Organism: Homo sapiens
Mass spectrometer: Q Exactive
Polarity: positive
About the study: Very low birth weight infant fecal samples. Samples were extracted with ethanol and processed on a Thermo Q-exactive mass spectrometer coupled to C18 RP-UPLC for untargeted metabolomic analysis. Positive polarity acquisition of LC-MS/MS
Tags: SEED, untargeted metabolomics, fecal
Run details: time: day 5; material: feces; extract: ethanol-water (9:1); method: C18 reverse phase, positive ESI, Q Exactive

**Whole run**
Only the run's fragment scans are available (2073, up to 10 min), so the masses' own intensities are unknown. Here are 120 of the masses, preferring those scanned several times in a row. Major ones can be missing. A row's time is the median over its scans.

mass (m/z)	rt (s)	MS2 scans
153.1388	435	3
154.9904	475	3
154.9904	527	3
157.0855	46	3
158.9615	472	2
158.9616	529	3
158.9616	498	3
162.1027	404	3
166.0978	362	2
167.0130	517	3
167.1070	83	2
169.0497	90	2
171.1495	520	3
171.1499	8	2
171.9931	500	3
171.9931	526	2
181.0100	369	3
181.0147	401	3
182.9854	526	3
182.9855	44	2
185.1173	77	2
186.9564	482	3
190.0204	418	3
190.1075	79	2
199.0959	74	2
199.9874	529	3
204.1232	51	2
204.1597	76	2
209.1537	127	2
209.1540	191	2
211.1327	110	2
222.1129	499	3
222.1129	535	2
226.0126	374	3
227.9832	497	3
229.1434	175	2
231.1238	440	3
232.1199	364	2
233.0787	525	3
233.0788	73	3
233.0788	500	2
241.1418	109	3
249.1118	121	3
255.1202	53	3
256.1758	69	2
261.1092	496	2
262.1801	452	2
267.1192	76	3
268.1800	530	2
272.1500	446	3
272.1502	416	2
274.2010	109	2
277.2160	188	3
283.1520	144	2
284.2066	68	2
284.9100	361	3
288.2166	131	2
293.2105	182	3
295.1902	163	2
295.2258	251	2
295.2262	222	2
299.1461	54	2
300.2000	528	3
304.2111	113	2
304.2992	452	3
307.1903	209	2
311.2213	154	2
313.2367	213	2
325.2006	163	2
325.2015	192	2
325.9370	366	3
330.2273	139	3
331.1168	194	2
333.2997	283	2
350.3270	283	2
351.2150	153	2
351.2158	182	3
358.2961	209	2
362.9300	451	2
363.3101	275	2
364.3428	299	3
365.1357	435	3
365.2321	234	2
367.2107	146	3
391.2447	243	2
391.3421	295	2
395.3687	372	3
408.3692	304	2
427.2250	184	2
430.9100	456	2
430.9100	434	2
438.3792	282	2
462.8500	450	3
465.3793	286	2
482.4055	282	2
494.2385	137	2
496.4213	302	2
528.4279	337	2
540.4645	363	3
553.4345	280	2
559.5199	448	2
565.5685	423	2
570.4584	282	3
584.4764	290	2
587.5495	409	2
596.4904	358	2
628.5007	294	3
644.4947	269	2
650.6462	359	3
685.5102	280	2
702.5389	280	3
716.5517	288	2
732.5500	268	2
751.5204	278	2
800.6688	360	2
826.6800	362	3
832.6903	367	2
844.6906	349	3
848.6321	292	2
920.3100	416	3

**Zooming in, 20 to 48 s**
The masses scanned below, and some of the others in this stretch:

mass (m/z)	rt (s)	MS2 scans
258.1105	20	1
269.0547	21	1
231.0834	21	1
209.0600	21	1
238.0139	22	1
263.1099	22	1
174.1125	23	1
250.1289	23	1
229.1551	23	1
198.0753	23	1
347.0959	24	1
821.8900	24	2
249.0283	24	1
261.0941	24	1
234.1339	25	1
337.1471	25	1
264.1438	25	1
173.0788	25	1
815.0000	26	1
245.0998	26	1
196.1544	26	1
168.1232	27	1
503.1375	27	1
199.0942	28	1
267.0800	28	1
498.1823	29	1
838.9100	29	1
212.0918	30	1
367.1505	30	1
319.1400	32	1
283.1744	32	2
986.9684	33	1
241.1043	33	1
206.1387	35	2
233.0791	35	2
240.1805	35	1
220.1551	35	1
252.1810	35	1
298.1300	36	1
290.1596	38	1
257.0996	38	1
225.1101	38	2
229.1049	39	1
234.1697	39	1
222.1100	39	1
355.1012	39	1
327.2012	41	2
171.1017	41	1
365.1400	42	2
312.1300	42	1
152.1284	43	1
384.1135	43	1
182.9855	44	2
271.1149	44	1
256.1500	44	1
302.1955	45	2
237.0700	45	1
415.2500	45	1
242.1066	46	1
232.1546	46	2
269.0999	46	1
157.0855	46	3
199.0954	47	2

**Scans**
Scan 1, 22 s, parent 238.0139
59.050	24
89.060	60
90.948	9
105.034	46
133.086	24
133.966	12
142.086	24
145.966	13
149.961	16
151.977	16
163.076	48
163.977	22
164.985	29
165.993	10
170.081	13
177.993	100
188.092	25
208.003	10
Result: Likely iron adduct ion: FeC6H14O6+. Estimated probability 0.88.

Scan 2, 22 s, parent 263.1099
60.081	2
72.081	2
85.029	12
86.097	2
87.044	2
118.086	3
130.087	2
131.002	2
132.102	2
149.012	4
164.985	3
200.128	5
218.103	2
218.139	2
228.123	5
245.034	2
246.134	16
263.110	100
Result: By mass alone: 132.102 C6H14NO2+, 130.087 C6H12NO2+, 118.086 C5H12NO2+, 87.044 C4H7O2+, 86.097 C5H12N+, 85.029 C4H5O2+, 72.081 C4H10N+, 60.081 C3H10N+. Often a marker: 86.097 (leucine or isoleucine immonium), 85.029 (the acylcarnitine marker); isomers are possible.

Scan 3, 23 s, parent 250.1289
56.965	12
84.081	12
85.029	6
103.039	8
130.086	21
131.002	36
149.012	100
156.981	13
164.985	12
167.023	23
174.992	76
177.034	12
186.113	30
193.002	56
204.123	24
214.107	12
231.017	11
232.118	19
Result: Tentative composition C10H20NO6+. Some main peaks are unassigned, so the spectrum may be mixed.

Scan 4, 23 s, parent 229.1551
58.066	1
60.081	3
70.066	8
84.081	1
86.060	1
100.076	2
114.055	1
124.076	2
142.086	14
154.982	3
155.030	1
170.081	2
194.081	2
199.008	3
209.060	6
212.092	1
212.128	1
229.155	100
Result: Likely formula C11H20N2O3 ([M+H]+, ion C11H21N2O3+). Estimated probability 0.81.
Peak formulas, by exact mass: 58.066: C3H8N+ | 60.081: C3H10N+ | 70.066: C4H8N+ | 84.081: C5H10N+ | 86.060: C4H8NO+ | 100.076: C5H10NO+ | 114.055: C5H8NO2+ | 124.076: C7H10NO+ | 142.086: C7H12NO2+ (C4H9NO lost) | 170.081: C8H12NO3+ (C3H9N lost) | 212.128: C11H18NO3+ (NH3 lost) | 229.155: precursor

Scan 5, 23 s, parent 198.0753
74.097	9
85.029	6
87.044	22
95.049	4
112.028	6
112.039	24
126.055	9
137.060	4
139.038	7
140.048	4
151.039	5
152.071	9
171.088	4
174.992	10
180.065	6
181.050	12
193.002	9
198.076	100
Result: Mass differences fit NH3 to 181.050, H2O to 180.065, CH2O2 to 152.071. Tentative formulas, best first: C9H12NO4+, score 0.86. If C9H12NO4+: assigned product ions: 181.050 C9H9O4+, 180.065 C9H10NO3+, 152.071 C8H10NO2+, 151.039 C8H7O3+, 139.038 C7H7O3+, 137.060 C8H9O2+, 126.055 C6H8NO2+, 112.039 C5H6NO2+, 95.049 C6H7O+, 87.044 C4H7O2+, 85.029 C4H5O2+.

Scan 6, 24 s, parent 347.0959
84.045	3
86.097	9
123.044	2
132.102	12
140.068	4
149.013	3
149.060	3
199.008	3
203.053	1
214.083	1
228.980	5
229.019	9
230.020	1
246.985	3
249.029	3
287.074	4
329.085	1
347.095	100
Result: Mass differences fit H2O to 329.085. By mass alone: 86.097 C5H12N+, 84.045 C4H6NO+. Often a marker: 86.097 (leucine or isoleucine immonium), 84.045 (glutamate or glutamine fragment); isomers are possible.

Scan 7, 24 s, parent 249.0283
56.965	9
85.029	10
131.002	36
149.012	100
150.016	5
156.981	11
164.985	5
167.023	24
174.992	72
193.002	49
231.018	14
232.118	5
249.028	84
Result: Likely metal adduct ion. Estimated probability 0.68.

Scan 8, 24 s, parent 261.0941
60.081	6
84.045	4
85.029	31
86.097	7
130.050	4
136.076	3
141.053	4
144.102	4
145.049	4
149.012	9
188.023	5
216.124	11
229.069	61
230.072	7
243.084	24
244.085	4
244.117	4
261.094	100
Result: Mass differences fit H2O to 243.084, CH4O to 229.069. By mass alone: 130.050 C5H8NO3+, 86.097 C5H12N+, 85.029 C4H5O2+, 84.045 C4H6NO+, 60.081 C3H10N+. Often a marker: 85.029 (the acylcarnitine marker); isomers are possible.

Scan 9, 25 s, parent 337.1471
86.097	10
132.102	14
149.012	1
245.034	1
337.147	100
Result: By mass alone: 132.102 C6H14NO2+, 86.097 C5H12N+. Often a marker: 86.097 (leucine or isoleucine immonium); isomers are possible.

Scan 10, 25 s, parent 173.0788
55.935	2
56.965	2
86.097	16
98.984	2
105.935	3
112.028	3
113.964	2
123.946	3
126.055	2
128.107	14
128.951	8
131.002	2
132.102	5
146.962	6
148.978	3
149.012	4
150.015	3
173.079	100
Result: Unassigned.

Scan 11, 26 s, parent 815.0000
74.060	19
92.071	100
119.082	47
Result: By mass alone: 119.082 C4H11N2O2+, 92.071 C3H10NO2+, 74.060 C3H8NO+.

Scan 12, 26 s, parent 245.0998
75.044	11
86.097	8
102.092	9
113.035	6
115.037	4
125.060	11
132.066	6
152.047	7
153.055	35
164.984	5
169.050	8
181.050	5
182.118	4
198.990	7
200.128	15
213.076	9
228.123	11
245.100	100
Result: By mass alone: 113.035 C4H5N2O2+, 102.092 C5H12NO+, 86.097 C5H12N+, 75.044 C3H7O2+. Often a marker: 86.097 (leucine or isoleucine immonium); isomers are possible.

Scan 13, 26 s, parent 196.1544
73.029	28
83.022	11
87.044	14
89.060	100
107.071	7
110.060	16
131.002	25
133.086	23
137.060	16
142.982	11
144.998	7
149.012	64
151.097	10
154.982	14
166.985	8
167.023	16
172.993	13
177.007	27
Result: [M+NH4]+ of C8H18O4; best candidate, uncertain: 2-[2-(2-Ethoxyethoxy)ethoxy]ethanol, CCOCCOCCOCCO.

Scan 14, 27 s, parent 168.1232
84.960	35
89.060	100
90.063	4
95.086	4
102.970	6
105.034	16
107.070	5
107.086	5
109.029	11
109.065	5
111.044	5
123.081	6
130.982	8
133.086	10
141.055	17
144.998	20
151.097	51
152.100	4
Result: [M+NH4]+ of C6H14O4; best candidate, uncertain: Triethylene glycol, OCCOCCOCCO. Estimated probability 0.69.
Peak formulas, by exact mass: 89.060: C4H9O2+ | 107.070: C4H11O3+ (C2H7NO lost) | 133.086: C6H13O3+ (H2O + NH3 lost) | 151.097: C6H15O4+ (NH3 lost)
Ranked candidates for C6H14O4 [M+NH4]+: 0.69 Triethylene glycol, OCCOCCOCCO | 0.31 not listed

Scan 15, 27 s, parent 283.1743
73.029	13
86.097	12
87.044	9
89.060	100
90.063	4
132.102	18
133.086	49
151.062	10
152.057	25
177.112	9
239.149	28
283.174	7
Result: By mass alone: 133.086 C6H13O3+, 132.102 C6H14NO2+, 89.060 C4H9O2+, 87.044 C4H7O2+, 86.097 C5H12N+, 73.029 C3H5O2+. Often a marker: 133.086 (polyethylene glycol unit), 89.060 (polyethylene glycol unit); isomers are possible.

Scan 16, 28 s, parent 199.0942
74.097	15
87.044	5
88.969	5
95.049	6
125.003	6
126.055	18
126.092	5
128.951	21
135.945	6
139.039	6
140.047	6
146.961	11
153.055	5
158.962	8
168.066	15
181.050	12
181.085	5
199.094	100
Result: Mass differences fit H2O to 181.085. By mass alone: 168.066 C8H10NO3+, 153.055 C8H9O3+, 139.039 C7H7O3+, 126.092 C7H12NO+, 87.044 C4H7O2+.

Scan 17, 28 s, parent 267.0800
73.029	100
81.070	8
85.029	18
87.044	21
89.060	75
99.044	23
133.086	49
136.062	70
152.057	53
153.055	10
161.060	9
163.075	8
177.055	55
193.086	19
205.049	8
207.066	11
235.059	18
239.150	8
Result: By mass alone: 136.062 C5H6N5+, 99.044 C5H7O2+, 89.060 C4H9O2+, 87.044 C4H7O2+, 85.029 C4H5O2+, 81.070 C6H9+, 73.029 C3H5O2+. Often a marker: 136.062 (protonated adenine), 89.060 (polyethylene glycol unit); isomers are possible.

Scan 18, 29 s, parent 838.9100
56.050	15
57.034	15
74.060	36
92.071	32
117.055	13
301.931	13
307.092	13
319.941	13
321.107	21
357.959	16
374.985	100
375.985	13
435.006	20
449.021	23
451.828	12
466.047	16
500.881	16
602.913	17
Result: By mass alone: 117.055 C5H9O3+, 92.071 C3H10NO2+, 74.060 C3H8NO+, 57.034 C3H5O+, 56.050 C3H6N+.

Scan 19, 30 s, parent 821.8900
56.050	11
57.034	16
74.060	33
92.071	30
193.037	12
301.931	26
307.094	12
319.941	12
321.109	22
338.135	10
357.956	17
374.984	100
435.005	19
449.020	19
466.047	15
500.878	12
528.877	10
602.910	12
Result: By mass alone: 92.071 C3H10NO2+, 74.060 C3H8NO+, 57.034 C3H5O+, 56.050 C3H6N+.

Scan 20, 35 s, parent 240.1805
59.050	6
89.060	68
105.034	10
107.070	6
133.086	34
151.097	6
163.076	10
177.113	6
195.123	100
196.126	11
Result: [M+NH4]+ of C10H22O5, probably 3,6,9,12-Tetraoxatetradecan-1-ol, CCOCCOCCOCCOCCO. Estimated probability 0.72. Class: Organooxygen compounds.
Peak formulas, by exact mass: 59.050: C3H7O+ | 89.060: C4H9O2+ | 107.070: C4H11O3+ (piece *OCCOCCO) | 151.097: C6H15O4+ (piece *OCCOCCOCCO) | 177.113: C8H17O4+ | 195.123: C8H19O5+ (C2H7N lost)
Ranked candidates for C10H22O5 [M+NH4]+: 0.72 3,6,9,12-Tetraoxatetradecan-1-ol, CCOCCOCCOCCOCCO | 0.28 not listed

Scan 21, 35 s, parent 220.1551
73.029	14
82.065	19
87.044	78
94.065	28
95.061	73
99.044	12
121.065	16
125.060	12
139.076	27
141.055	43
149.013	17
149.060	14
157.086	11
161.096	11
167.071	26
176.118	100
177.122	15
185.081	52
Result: Tentative composition C10H22NO4+. This scan alone may not settle the call. Some main peaks are unassigned, so the spectrum may be mixed.

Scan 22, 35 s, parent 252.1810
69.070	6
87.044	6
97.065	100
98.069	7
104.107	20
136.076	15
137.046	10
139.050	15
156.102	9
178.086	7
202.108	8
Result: Likely formula C11H22O5 ([M+NH4]+, ion C11H26NO5+). Estimated probability 0.93.
Peak formulas, by exact mass: 69.070: C5H9+ | 87.044: C4H7O2+ | 97.065: C6H9O+ | 156.102: C8H14NO2+

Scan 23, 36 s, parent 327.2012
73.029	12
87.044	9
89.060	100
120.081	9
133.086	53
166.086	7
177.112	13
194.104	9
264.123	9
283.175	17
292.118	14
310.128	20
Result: [M+H]+ of C14H30O8; best candidate, uncertain: heptaethylene glycol, OCCOCCOCCOCCOCCOCCOCCO. Estimated probability 0.56. Class: Organooxygen compounds.
Peak formulas, by exact mass: 73.029: C3H5O2+ | 87.044: C4H7O2+ | 89.060: C4H9O2+ | 133.086: C6H13O3+ | 177.112: C8H17O4+ | 283.175: C12H27O7+ (C2H4O lost)
Ranked candidates for C14H30O8 [M+H]+: 0.56 heptaethylene glycol, OCCOCCOCCOCCOCCOCCOCCO | 0.44 not listed

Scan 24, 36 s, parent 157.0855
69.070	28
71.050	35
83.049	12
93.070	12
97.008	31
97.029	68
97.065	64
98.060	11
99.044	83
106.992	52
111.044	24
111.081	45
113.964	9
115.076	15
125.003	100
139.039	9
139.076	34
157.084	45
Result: Tentative composition C8H13O3+. This scan alone may not settle the call. Estimated probability 0.83.
Peak formulas, by exact mass: 69.070: C5H9+ (C3H4O3 lost) | 71.050: C4H7O+ (C4H6O2 lost) | 83.049: C5H7O+ (C3H6O2 lost) | 93.070: C7H9+ (CH2O2 + H2O lost) | 97.029: C5H5O2+ (C3H8O lost) | 97.065: C6H9O+ (C2H4O2 lost) | 99.044: C5H7O2+ (C3H6O lost) | 111.044: C6H7O2+ (C2H6O lost) | 111.081: C7H11O+ (CH2O2 lost) | 115.076: C6H11O2+ (C2H2O lost) | 139.076: C8H11O2+ (H2O lost)

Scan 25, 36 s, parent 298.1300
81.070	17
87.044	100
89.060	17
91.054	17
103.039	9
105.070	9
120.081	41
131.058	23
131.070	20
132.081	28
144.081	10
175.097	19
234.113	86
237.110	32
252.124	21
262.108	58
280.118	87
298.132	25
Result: Tentative composition C14H20NO6+. This scan alone may not settle the call. Estimated probability 0.65.
Peak formulas, by exact mass: 81.070: C6H9+ | 87.044: C4H7O2+ | 89.060: C4H9O2+ | 91.054: C7H7+ | 103.039: C4H7O3+ | 105.070: C8H9+ | 120.081: C8H10N+ | 131.070: C6H11O3+ | 132.081: C9H10N+ | 144.081: C10H10N+ | 175.097: C8H15O4+ | 234.113: C13H16NO3+ (CH2O2 + H2O lost) | 252.124: C13H18NO4+ (CH2O2 lost) | 262.108: C14H16NO4+ (2 H2O lost) | 280.118: C14H18NO5+ (H2O lost) | 298.132: precursor
Ranked candidates for C14H19NO6 [M+H]+: 0.13 O=C(O)C(Cc1ccccc1)NCC1(O)OCC(O)C1O | 0.10 O=C(O)C(Cc1ccccc1)NCC(=O)C(O)C(O)CO | 0.77 not listed

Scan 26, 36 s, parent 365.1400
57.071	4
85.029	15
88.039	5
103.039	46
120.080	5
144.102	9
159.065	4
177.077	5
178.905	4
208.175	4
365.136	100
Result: By mass alone: 144.102 C7H14NO2+, 120.080 C8H10N+, 103.039 C4H7O3+, 88.039 C3H6NO2+, 85.029 C4H5O2+, 57.071 C4H9+. Tentative formulas, best first: C10H25N2O12+, score 0.09.

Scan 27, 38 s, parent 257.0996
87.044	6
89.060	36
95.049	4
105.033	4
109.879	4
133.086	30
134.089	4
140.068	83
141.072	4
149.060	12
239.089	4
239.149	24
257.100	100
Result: Tentative composition C10H18NaO6+. This ion alone may not settle the call.

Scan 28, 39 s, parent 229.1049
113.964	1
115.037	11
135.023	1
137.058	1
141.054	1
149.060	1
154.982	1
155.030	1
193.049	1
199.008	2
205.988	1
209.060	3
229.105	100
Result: Tentative composition C9H18NaO5+. This scan alone may not settle the call. Estimated probability 0.70.
Peak formulas, by exact mass: 115.037: C3H8NaO3+ | 137.058: C6H10NaO2+ (C3H8O3 lost) | 141.054: C7H9O3+ | 229.105: precursor

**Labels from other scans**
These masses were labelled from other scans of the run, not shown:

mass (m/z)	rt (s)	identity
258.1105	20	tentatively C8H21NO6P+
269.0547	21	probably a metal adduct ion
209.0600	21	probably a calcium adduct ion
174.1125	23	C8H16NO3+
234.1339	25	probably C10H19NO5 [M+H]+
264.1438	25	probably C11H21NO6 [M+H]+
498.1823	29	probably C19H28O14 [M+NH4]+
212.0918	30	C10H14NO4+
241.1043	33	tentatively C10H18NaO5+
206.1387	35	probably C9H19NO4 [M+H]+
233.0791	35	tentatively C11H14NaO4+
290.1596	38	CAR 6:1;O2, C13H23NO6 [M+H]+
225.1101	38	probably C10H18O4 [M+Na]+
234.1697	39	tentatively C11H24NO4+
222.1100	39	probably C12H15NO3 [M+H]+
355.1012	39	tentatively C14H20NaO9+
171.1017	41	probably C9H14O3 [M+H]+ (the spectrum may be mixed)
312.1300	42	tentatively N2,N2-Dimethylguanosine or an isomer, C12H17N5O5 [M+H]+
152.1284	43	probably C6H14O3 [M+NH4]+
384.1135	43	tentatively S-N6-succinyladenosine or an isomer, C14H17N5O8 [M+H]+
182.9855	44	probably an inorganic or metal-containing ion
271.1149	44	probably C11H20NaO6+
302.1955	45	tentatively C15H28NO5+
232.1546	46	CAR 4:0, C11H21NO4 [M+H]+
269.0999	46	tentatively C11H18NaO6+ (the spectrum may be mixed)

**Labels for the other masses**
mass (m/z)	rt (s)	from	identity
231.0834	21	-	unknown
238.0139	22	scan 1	probably an iron adduct ion
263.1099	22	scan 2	unknown
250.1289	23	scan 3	tentatively C10H20NO6+ (the spectrum may be mixed)
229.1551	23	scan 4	probably C11H20N2O3 [M+H]+
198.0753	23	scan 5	unknown
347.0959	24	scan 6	unknown
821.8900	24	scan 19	unknown
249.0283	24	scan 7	probably a metal adduct ion
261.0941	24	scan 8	unknown
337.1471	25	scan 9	unknown
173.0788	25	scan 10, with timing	probably [M+Na]+ of the molecule that gives 168.1232 (tentatively Triethylene glycol), usually a lab contaminant
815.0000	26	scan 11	unknown
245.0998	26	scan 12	unknown
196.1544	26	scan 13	tentatively 2-[2-(2-Ethoxyethoxy)ethoxy]ethanol, C8H18O4 [M+NH4]+, usually a lab contaminant
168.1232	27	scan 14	tentatively Triethylene glycol, C6H14O4 [M+NH4]+, usually a lab contaminant
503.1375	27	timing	probably [M+Na]+ of the molecule that gives 498.1823 (C19H28O14)
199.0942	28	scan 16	unknown
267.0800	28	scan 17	unknown
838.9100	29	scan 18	unknown
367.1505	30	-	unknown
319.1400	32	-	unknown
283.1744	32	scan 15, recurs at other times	unknown (perhaps background, or a peak's tail)
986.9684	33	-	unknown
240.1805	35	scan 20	likely 3,6,9,12-Tetraoxatetradecan-1-ol, C10H22O5 [M+NH4]+, usually a lab contaminant
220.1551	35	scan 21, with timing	probably [M+NH4]+ of the molecule that gives 225.1101 (C10H18O4)
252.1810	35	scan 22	probably C11H22O5 [M+NH4]+
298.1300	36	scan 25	tentatively C14H20NO6+
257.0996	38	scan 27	tentatively C10H18NaO6+
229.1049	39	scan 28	tentatively C9H18NaO5+
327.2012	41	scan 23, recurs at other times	tentatively heptaethylene glycol, C14H30O8 [M+H]+, usually a lab contaminant (perhaps background, or a peak's tail)
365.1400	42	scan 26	unknown
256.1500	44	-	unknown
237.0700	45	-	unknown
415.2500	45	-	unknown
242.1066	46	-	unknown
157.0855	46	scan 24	tentatively C8H13O3+
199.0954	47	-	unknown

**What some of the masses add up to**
- At 27 s, 2 masses probably come from one molecule, tentatively Triethylene glycol (C6H14O4), usually a lab contaminant: 168.1232 [M+NH4]+ and 173.0788 [M+Na]+.
- At 29 s, 2 masses probably come from one molecule, C19H28O14: 498.1823 [M+NH4]+ and 503.1375 [M+Na]+.
- At 38 s, 2 masses probably come from one molecule, C10H18O4: 225.1101 [M+Na]+ and 220.1551 [M+NH4]+.